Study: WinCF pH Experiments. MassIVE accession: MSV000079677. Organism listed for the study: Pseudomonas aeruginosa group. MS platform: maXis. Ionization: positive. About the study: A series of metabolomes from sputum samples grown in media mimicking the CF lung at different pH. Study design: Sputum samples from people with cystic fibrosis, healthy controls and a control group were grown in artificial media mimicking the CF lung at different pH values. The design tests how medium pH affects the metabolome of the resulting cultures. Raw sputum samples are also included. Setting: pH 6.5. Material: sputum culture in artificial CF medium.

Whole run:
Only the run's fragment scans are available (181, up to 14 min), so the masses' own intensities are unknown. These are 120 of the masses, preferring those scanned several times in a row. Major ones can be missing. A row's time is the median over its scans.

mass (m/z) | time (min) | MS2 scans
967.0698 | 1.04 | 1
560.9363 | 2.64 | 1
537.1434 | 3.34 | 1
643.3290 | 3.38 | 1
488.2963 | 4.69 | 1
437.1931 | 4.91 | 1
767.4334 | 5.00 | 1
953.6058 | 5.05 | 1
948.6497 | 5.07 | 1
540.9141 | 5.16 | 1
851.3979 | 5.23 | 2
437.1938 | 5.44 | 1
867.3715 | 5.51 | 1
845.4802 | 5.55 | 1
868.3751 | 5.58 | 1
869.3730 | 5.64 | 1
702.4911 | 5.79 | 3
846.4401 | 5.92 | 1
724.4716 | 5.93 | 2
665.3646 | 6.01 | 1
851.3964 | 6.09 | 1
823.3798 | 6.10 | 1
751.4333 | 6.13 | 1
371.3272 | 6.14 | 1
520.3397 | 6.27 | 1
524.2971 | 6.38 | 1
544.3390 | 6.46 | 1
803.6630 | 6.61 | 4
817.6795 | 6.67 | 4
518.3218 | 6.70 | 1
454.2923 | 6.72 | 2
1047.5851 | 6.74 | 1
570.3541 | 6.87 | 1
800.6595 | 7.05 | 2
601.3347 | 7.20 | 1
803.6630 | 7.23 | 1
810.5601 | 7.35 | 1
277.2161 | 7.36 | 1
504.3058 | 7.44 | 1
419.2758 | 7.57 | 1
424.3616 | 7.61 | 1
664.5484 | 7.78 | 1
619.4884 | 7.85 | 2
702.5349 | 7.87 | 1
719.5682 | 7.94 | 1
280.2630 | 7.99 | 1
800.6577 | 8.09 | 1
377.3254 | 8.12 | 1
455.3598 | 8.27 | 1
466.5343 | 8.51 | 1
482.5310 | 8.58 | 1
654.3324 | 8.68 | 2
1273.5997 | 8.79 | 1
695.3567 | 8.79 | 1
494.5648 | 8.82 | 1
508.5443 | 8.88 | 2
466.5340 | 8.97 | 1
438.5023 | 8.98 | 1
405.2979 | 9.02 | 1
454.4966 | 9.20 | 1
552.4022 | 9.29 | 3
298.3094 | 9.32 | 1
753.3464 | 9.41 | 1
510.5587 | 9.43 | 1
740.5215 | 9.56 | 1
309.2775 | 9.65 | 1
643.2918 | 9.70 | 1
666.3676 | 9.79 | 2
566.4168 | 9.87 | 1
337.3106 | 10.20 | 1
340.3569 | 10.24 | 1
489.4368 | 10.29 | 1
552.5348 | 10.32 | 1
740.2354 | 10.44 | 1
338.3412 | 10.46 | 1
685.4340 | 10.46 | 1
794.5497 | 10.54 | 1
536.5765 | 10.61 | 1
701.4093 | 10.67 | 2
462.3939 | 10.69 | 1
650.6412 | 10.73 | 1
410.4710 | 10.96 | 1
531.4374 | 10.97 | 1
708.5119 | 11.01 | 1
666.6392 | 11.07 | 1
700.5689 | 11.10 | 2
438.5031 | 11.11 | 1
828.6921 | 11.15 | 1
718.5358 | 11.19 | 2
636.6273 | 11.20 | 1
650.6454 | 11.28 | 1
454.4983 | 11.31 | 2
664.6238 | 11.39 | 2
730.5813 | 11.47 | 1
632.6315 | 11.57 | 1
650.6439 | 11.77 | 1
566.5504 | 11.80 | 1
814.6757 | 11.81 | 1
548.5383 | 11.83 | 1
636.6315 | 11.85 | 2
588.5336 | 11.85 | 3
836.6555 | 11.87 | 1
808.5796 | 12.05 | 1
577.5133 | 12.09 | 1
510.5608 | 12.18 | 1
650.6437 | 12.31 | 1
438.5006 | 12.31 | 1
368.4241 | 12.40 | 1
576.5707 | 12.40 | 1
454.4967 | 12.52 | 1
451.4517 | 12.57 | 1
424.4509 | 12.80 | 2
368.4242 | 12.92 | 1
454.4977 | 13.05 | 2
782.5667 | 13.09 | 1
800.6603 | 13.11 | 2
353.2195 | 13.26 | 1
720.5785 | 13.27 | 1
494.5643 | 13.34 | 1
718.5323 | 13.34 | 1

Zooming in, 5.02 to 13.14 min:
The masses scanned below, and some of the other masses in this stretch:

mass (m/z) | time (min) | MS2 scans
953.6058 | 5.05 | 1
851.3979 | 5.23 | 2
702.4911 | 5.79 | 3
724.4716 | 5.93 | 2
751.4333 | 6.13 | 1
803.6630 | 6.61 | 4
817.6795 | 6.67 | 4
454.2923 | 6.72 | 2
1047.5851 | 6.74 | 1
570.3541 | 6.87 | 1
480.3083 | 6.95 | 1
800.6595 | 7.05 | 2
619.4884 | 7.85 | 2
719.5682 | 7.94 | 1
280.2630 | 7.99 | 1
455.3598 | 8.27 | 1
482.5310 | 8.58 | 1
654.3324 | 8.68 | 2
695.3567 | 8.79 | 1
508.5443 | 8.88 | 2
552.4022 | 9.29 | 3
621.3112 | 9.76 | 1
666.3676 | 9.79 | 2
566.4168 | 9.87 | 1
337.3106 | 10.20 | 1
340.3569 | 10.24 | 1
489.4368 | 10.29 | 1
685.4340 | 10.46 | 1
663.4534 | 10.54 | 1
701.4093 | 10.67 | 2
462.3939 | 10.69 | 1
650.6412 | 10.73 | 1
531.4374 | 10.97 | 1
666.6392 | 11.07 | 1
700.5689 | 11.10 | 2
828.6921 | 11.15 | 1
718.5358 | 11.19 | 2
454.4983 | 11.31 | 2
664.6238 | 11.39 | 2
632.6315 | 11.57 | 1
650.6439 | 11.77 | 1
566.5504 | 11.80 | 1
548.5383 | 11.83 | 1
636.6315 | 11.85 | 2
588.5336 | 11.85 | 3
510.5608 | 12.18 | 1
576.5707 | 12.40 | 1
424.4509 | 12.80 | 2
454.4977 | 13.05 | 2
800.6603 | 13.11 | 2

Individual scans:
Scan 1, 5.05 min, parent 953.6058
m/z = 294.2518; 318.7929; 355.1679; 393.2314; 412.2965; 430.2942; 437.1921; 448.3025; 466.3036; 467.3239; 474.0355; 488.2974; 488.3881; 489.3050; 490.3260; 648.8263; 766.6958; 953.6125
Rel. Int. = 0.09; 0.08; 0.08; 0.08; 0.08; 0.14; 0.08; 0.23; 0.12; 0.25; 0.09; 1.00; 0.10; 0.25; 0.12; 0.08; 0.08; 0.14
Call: Ion formula probably C52H86N2NaO12+. (p = 0.81).
Annotated peaks: m/z 412.2965 C28H39NNa+ | m/z 953.6125 C52H86N2NaO12+ (precursor)

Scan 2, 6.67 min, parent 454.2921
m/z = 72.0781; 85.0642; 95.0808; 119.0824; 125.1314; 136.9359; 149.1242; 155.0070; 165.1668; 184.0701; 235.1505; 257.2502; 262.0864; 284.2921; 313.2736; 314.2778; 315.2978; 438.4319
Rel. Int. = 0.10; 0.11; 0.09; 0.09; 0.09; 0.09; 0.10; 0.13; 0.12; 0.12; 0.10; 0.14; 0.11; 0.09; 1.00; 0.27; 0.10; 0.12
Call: The ion is C21H45NO7P+. (p = 0.98). Likely class: Glycerophospholipids.
Annotated peaks: m/z 85.0642 C5H9O+ | m/z 125.1314 C9H17+ | m/z 313.2736 C19H37O3+

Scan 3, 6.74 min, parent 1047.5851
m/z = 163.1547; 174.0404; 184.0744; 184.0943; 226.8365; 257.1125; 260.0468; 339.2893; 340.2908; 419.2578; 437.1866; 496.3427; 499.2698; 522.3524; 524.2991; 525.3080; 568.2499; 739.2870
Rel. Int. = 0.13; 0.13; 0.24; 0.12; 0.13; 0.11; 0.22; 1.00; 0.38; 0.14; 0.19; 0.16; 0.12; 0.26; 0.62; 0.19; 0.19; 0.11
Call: Tentatively the lipid LPS 18:1 (C24H46NO9P, [2M+H]+). This ion alone may not settle the call. (p = 0.51).
Annotated peaks: m/z 174.0404 C6H8NO5+ | m/z 257.1125 C11H17N2O5+ | m/z 260.0468 C13H11NO3P+ | m/z 339.2893 C21H39O3+ | m/z 496.3427 C31H46NO4+

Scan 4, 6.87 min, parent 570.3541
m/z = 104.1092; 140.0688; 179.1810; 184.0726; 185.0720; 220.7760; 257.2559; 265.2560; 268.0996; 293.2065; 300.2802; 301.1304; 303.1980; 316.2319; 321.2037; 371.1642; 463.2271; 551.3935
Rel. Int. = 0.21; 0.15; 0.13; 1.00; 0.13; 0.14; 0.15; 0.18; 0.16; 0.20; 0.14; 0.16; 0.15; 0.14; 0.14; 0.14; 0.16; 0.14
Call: Ion formula probably C30H53NO7P+.

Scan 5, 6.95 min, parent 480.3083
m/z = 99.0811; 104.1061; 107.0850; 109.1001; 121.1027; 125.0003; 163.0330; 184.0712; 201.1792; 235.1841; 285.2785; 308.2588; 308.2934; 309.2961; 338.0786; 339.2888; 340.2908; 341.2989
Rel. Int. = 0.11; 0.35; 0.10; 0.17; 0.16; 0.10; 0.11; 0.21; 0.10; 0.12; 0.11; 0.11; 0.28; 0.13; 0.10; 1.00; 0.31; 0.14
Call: The ion is C23H47NO7P+. (p = 0.90). Likely class: Glycerophospholipids.
Annotated peaks: m/z 99.0811 C6H11O+ | m/z 104.1061 C5H14NO+ | m/z 107.0850 C8H11+ | m/z 109.1001 C8H13+ | m/z 125.0003 C2H6O4P+ | m/z 285.2785 C18H37O2+ | m/z 308.2588 C19H34NO2+ | m/z 308.2934 C20H38NO+ | m/z 339.2888 C21H39O3+

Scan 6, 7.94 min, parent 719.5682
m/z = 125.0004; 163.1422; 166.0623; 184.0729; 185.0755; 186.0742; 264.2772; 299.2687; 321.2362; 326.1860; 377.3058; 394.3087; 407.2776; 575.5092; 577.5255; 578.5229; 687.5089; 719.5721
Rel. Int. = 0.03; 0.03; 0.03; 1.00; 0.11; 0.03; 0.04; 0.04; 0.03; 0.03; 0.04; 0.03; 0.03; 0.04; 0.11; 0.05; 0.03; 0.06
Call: Ion formula probably C39H80N2O7P+. A better scan would help confirm this. (p = 0.60).
Annotated peaks: m/z 578.5229 C33H73NO4P+ | m/z 719.5721 C39H80N2O7P+ (precursor)

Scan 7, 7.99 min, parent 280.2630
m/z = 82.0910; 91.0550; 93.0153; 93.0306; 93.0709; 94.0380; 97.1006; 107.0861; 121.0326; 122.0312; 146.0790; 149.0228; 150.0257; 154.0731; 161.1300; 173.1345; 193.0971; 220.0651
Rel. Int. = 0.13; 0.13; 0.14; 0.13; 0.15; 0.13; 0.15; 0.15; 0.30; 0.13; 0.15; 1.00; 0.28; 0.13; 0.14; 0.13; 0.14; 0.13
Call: Ion formula probably C18H34NO+. Some main peaks are unassigned, so the spectrum may be mixed.

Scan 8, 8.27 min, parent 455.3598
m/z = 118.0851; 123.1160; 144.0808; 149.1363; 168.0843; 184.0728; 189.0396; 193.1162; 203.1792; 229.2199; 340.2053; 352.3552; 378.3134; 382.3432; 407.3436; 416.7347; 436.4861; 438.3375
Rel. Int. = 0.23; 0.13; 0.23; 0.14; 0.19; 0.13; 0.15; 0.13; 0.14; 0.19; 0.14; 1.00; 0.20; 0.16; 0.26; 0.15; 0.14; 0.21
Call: Formula candidates: C24H47N4O4+, score 0.08. Low-mass fragments fit 144.0808 C10H10N+, 123.1160 C9H15+, 118.0851 C5H12NO2+.

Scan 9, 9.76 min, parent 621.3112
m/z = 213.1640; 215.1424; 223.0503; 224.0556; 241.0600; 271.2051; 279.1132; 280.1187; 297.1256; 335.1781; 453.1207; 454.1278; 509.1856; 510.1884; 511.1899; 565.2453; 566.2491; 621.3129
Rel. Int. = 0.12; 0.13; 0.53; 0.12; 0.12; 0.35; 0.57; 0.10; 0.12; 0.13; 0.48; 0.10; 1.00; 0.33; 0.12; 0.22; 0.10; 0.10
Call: C33H51O7P2+; most likely C33H50O7P2 as [M+H]+. No structure assigned. (p = 0.92). Likely class: Benzene and substituted derivatives.
Annotated peaks: m/z 213.1640 C16H21+ | m/z 215.1424 C15H19O+ | m/z 271.2051 C19H27O+ | m/z 453.1207 C21H27O7P2+ | m/z 509.1856 C25H35O7P2+ | m/z 565.2453 C29H43O7P2+ loss of C4H8 | m/z 621.3129 C33H51O7P2+ (precursor)

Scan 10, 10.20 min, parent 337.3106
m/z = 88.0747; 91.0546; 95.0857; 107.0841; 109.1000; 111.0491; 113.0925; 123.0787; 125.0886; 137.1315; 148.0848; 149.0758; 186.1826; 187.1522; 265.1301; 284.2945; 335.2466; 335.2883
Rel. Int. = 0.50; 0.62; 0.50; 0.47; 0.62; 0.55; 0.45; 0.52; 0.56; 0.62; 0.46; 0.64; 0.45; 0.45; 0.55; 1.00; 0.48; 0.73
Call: Ion formula probably C22H41O2+. A better scan would help confirm this. Some main peaks are unassigned, so the spectrum may be mixed.

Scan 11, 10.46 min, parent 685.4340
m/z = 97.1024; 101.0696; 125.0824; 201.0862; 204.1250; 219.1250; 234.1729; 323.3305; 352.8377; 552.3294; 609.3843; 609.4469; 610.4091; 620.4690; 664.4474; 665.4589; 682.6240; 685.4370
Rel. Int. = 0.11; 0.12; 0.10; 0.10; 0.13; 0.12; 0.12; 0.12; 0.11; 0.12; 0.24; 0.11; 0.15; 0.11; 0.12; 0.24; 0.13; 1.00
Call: Ion formula probably C42H63NaO4P+. This ion alone may not settle the call.

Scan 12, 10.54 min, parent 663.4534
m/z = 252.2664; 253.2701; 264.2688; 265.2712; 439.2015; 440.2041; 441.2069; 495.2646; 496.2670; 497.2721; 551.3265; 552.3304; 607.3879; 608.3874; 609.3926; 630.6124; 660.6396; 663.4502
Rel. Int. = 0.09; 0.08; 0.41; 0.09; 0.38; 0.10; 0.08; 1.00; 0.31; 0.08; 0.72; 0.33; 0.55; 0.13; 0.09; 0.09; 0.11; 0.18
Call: Likely Tris(2,4-di-tert-butylphenyl)phosphate, CC(C)(C)c1ccc(OP(=O)(Oc2ccc(C(C)(C)C)cc2C(C)(C)C)Oc2ccc(C(C)(C)C)cc2C(C)(C)C)c(C(C)(C)C)c1 (C42H63O4P, [M+H]+). (p = 0.80). Likely class: Organic phosphoric acids and derivatives.
Possible structures for C42H63O4P [M+H]+ (probability): Tris(2,4-di-tert-butylphenyl)phosphate, CC(C)(C)c1ccc(OP(=O)(Oc2ccc(C(C)(C)C)cc2C(C)(C)C)Oc2ccc(C(C)(C)C)cc2C(C)(C)C)c(C(C)(C)C)c1 0.80 | tris(2,6-ditert-butylphenyl) phosphate, CC(C)(C)c1cccc(C(C)(C)C)c1OP(=O)(Oc1c(C(C)(C)C)cccc1C(C)(C)C)Oc1c(C(C)(C)C)cccc1C(C)(C)C 0.03 | none of these 0.17
Annotated peaks: m/z 439.2015 C26H32O4P+ | m/z 495.2646 C30H40O4P+ | m/z 551.3265 C34H48O4P+ | m/z 607.3879 C38H56O4P+ loss of C4H8 | m/z 663.4502 C42H64O4P+ (precursor)

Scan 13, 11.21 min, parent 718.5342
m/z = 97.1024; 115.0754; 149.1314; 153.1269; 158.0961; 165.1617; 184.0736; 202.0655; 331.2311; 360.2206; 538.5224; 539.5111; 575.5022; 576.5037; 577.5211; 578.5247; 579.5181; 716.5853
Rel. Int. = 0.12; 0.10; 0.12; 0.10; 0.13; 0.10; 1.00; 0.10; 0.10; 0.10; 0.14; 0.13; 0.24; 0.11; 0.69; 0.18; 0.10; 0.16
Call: Ion formula probably C39H77NO8P+. (p = 0.80). Likely class: Glycerophospholipids.
Annotated peaks: m/z 115.0754 C6H11O2+ | m/z 149.1314 C11H17+ | m/z 153.1269 C10H17O+ | m/z 158.0961 C11H12N+ | m/z 202.0655 C15H8N+ | m/z 575.5022 C37H67O4+ | m/z 577.5211 C37H69O4+

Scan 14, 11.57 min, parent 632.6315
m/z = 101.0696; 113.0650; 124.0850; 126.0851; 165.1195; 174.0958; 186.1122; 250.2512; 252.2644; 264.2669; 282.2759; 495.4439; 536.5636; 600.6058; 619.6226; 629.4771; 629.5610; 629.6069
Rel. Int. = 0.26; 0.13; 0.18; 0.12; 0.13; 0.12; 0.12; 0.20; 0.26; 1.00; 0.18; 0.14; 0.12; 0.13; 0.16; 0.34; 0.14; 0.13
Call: The fragments point to ceramide: Cer 18:1;O2/24:0, C42H83NO3, [M+H-H2O]+. Double-bond positions are not determined.
Annotated peaks: m/z 250.2512 C17H32N+ | m/z 264.2669 C18H34N+ | m/z 600.6058 C41H78NO+ loss of CH4O

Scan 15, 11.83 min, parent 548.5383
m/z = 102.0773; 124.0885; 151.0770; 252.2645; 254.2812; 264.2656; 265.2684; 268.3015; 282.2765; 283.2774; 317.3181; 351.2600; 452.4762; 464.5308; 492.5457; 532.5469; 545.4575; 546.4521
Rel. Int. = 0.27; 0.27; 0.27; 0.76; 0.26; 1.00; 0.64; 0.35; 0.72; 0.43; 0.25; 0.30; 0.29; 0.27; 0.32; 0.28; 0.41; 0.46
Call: Ion formula probably C36H70NO2+. A better scan would help confirm this. Some main peaks are unassigned, so the spectrum may be mixed.

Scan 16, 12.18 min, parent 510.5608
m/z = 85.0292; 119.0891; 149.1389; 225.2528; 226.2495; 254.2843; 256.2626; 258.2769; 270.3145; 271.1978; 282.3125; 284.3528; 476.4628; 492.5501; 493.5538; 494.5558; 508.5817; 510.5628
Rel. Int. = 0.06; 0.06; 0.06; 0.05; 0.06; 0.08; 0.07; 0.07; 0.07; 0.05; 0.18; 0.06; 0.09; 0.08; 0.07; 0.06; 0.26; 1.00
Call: Ion formula probably C34H72NO+.

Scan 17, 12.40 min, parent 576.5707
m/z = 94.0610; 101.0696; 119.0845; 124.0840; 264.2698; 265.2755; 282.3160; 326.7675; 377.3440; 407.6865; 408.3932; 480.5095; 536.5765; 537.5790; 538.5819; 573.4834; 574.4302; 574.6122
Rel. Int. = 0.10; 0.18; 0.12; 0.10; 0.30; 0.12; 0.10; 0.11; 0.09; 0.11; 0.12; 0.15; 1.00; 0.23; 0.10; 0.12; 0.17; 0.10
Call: [M+H-H2O]+ of Cer 18:1;O2/20:0, C38H75NO3 (rule-based lipid annotation). Double-bond positions are not determined.
Annotated peaks: m/z 119.0845 C9H11+ | m/z 264.2698 C18H34N+ | m/z 282.3160 C19H40N+

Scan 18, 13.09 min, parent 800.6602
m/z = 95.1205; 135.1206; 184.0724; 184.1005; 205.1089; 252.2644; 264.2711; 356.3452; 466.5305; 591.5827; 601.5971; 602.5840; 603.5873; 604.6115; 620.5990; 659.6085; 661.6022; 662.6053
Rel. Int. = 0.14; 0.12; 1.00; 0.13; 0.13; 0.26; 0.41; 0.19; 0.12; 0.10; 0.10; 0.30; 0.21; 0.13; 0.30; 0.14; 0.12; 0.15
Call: Mass differences fit C6H12O6 to 620.5990.

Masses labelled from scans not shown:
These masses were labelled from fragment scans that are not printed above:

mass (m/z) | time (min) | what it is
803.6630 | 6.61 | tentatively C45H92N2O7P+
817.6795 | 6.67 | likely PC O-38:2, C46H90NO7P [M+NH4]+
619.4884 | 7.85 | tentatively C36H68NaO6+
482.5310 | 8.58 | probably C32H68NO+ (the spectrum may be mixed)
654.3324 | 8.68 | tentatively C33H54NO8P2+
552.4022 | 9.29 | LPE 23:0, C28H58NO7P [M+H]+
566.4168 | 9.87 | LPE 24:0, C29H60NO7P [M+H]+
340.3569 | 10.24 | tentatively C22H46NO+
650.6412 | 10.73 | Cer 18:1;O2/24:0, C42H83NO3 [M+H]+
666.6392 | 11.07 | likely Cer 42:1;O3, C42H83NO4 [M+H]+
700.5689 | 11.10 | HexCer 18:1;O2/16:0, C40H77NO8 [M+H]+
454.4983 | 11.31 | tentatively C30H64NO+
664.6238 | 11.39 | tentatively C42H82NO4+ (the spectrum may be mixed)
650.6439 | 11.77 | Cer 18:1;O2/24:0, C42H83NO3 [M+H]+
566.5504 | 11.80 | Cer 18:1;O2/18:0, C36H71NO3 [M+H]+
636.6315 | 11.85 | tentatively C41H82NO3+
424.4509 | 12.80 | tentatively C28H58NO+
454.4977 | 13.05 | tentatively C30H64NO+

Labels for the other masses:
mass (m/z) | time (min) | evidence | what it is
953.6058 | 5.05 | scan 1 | tentatively C52H86N2NaO12+
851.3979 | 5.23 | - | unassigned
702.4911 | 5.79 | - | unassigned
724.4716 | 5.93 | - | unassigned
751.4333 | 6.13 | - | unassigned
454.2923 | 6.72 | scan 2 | C21H45NO7P+
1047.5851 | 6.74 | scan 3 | tentatively LPS 18:1, C24H46NO9P [2M+H]+
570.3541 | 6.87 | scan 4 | tentatively C30H53NO7P+
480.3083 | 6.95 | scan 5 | C23H47NO7P+
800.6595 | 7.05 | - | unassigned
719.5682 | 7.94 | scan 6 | tentatively C39H80N2O7P+
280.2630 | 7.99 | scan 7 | tentatively C18H34NO+ (the spectrum may be mixed)
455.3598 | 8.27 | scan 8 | unassigned
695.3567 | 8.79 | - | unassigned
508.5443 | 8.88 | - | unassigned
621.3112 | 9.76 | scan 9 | probably C33H50O7P2 [M+H]+
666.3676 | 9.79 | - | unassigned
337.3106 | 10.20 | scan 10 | tentatively C22H41O2+ (the spectrum may be mixed)
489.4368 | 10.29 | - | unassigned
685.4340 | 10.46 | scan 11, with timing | probably [M+Na]+ of the molecule that gives 663.4534 (likely Tris(2,4-di-tert-butylphenyl)phosphate), usually a lab contaminant
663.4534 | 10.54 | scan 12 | likely Tris(2,4-di-tert-butylphenyl)phosphate, C42H63O4P [M+H]+, usually a lab contaminant
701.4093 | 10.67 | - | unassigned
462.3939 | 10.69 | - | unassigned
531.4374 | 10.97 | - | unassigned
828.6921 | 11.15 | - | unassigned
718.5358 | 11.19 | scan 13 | tentatively C39H77NO8P+
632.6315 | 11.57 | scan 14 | Cer 18:1;O2/24:0, C42H83NO3 [M+H-H2O]+
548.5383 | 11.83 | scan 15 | tentatively C36H70NO2+ (the spectrum may be mixed)
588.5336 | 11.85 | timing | probably [M+Na]+ of the molecule that gives 566.5504 (Cer 18:1;O2/18:0)
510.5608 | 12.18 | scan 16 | tentatively C34H72NO+
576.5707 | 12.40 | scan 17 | Cer 18:1;O2/20:0, C38H75NO3 [M+H-H2O]+
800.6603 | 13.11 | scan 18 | unassigned

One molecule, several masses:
- At 10.54 min, 2 masses probably come from one molecule, likely Tris(2,4-di-tert-butylphenyl)phosphate (C42H63O4P), usually a lab contaminant: 663.4534 [M+H]+ and 685.4340 [M+Na]+.
- At 11.80 min, 2 masses probably come from one molecule, Cer 18:1;O2/18:0 (C36H71NO3): 566.5504 [M+H]+ and 588.5336 [M+Na]+.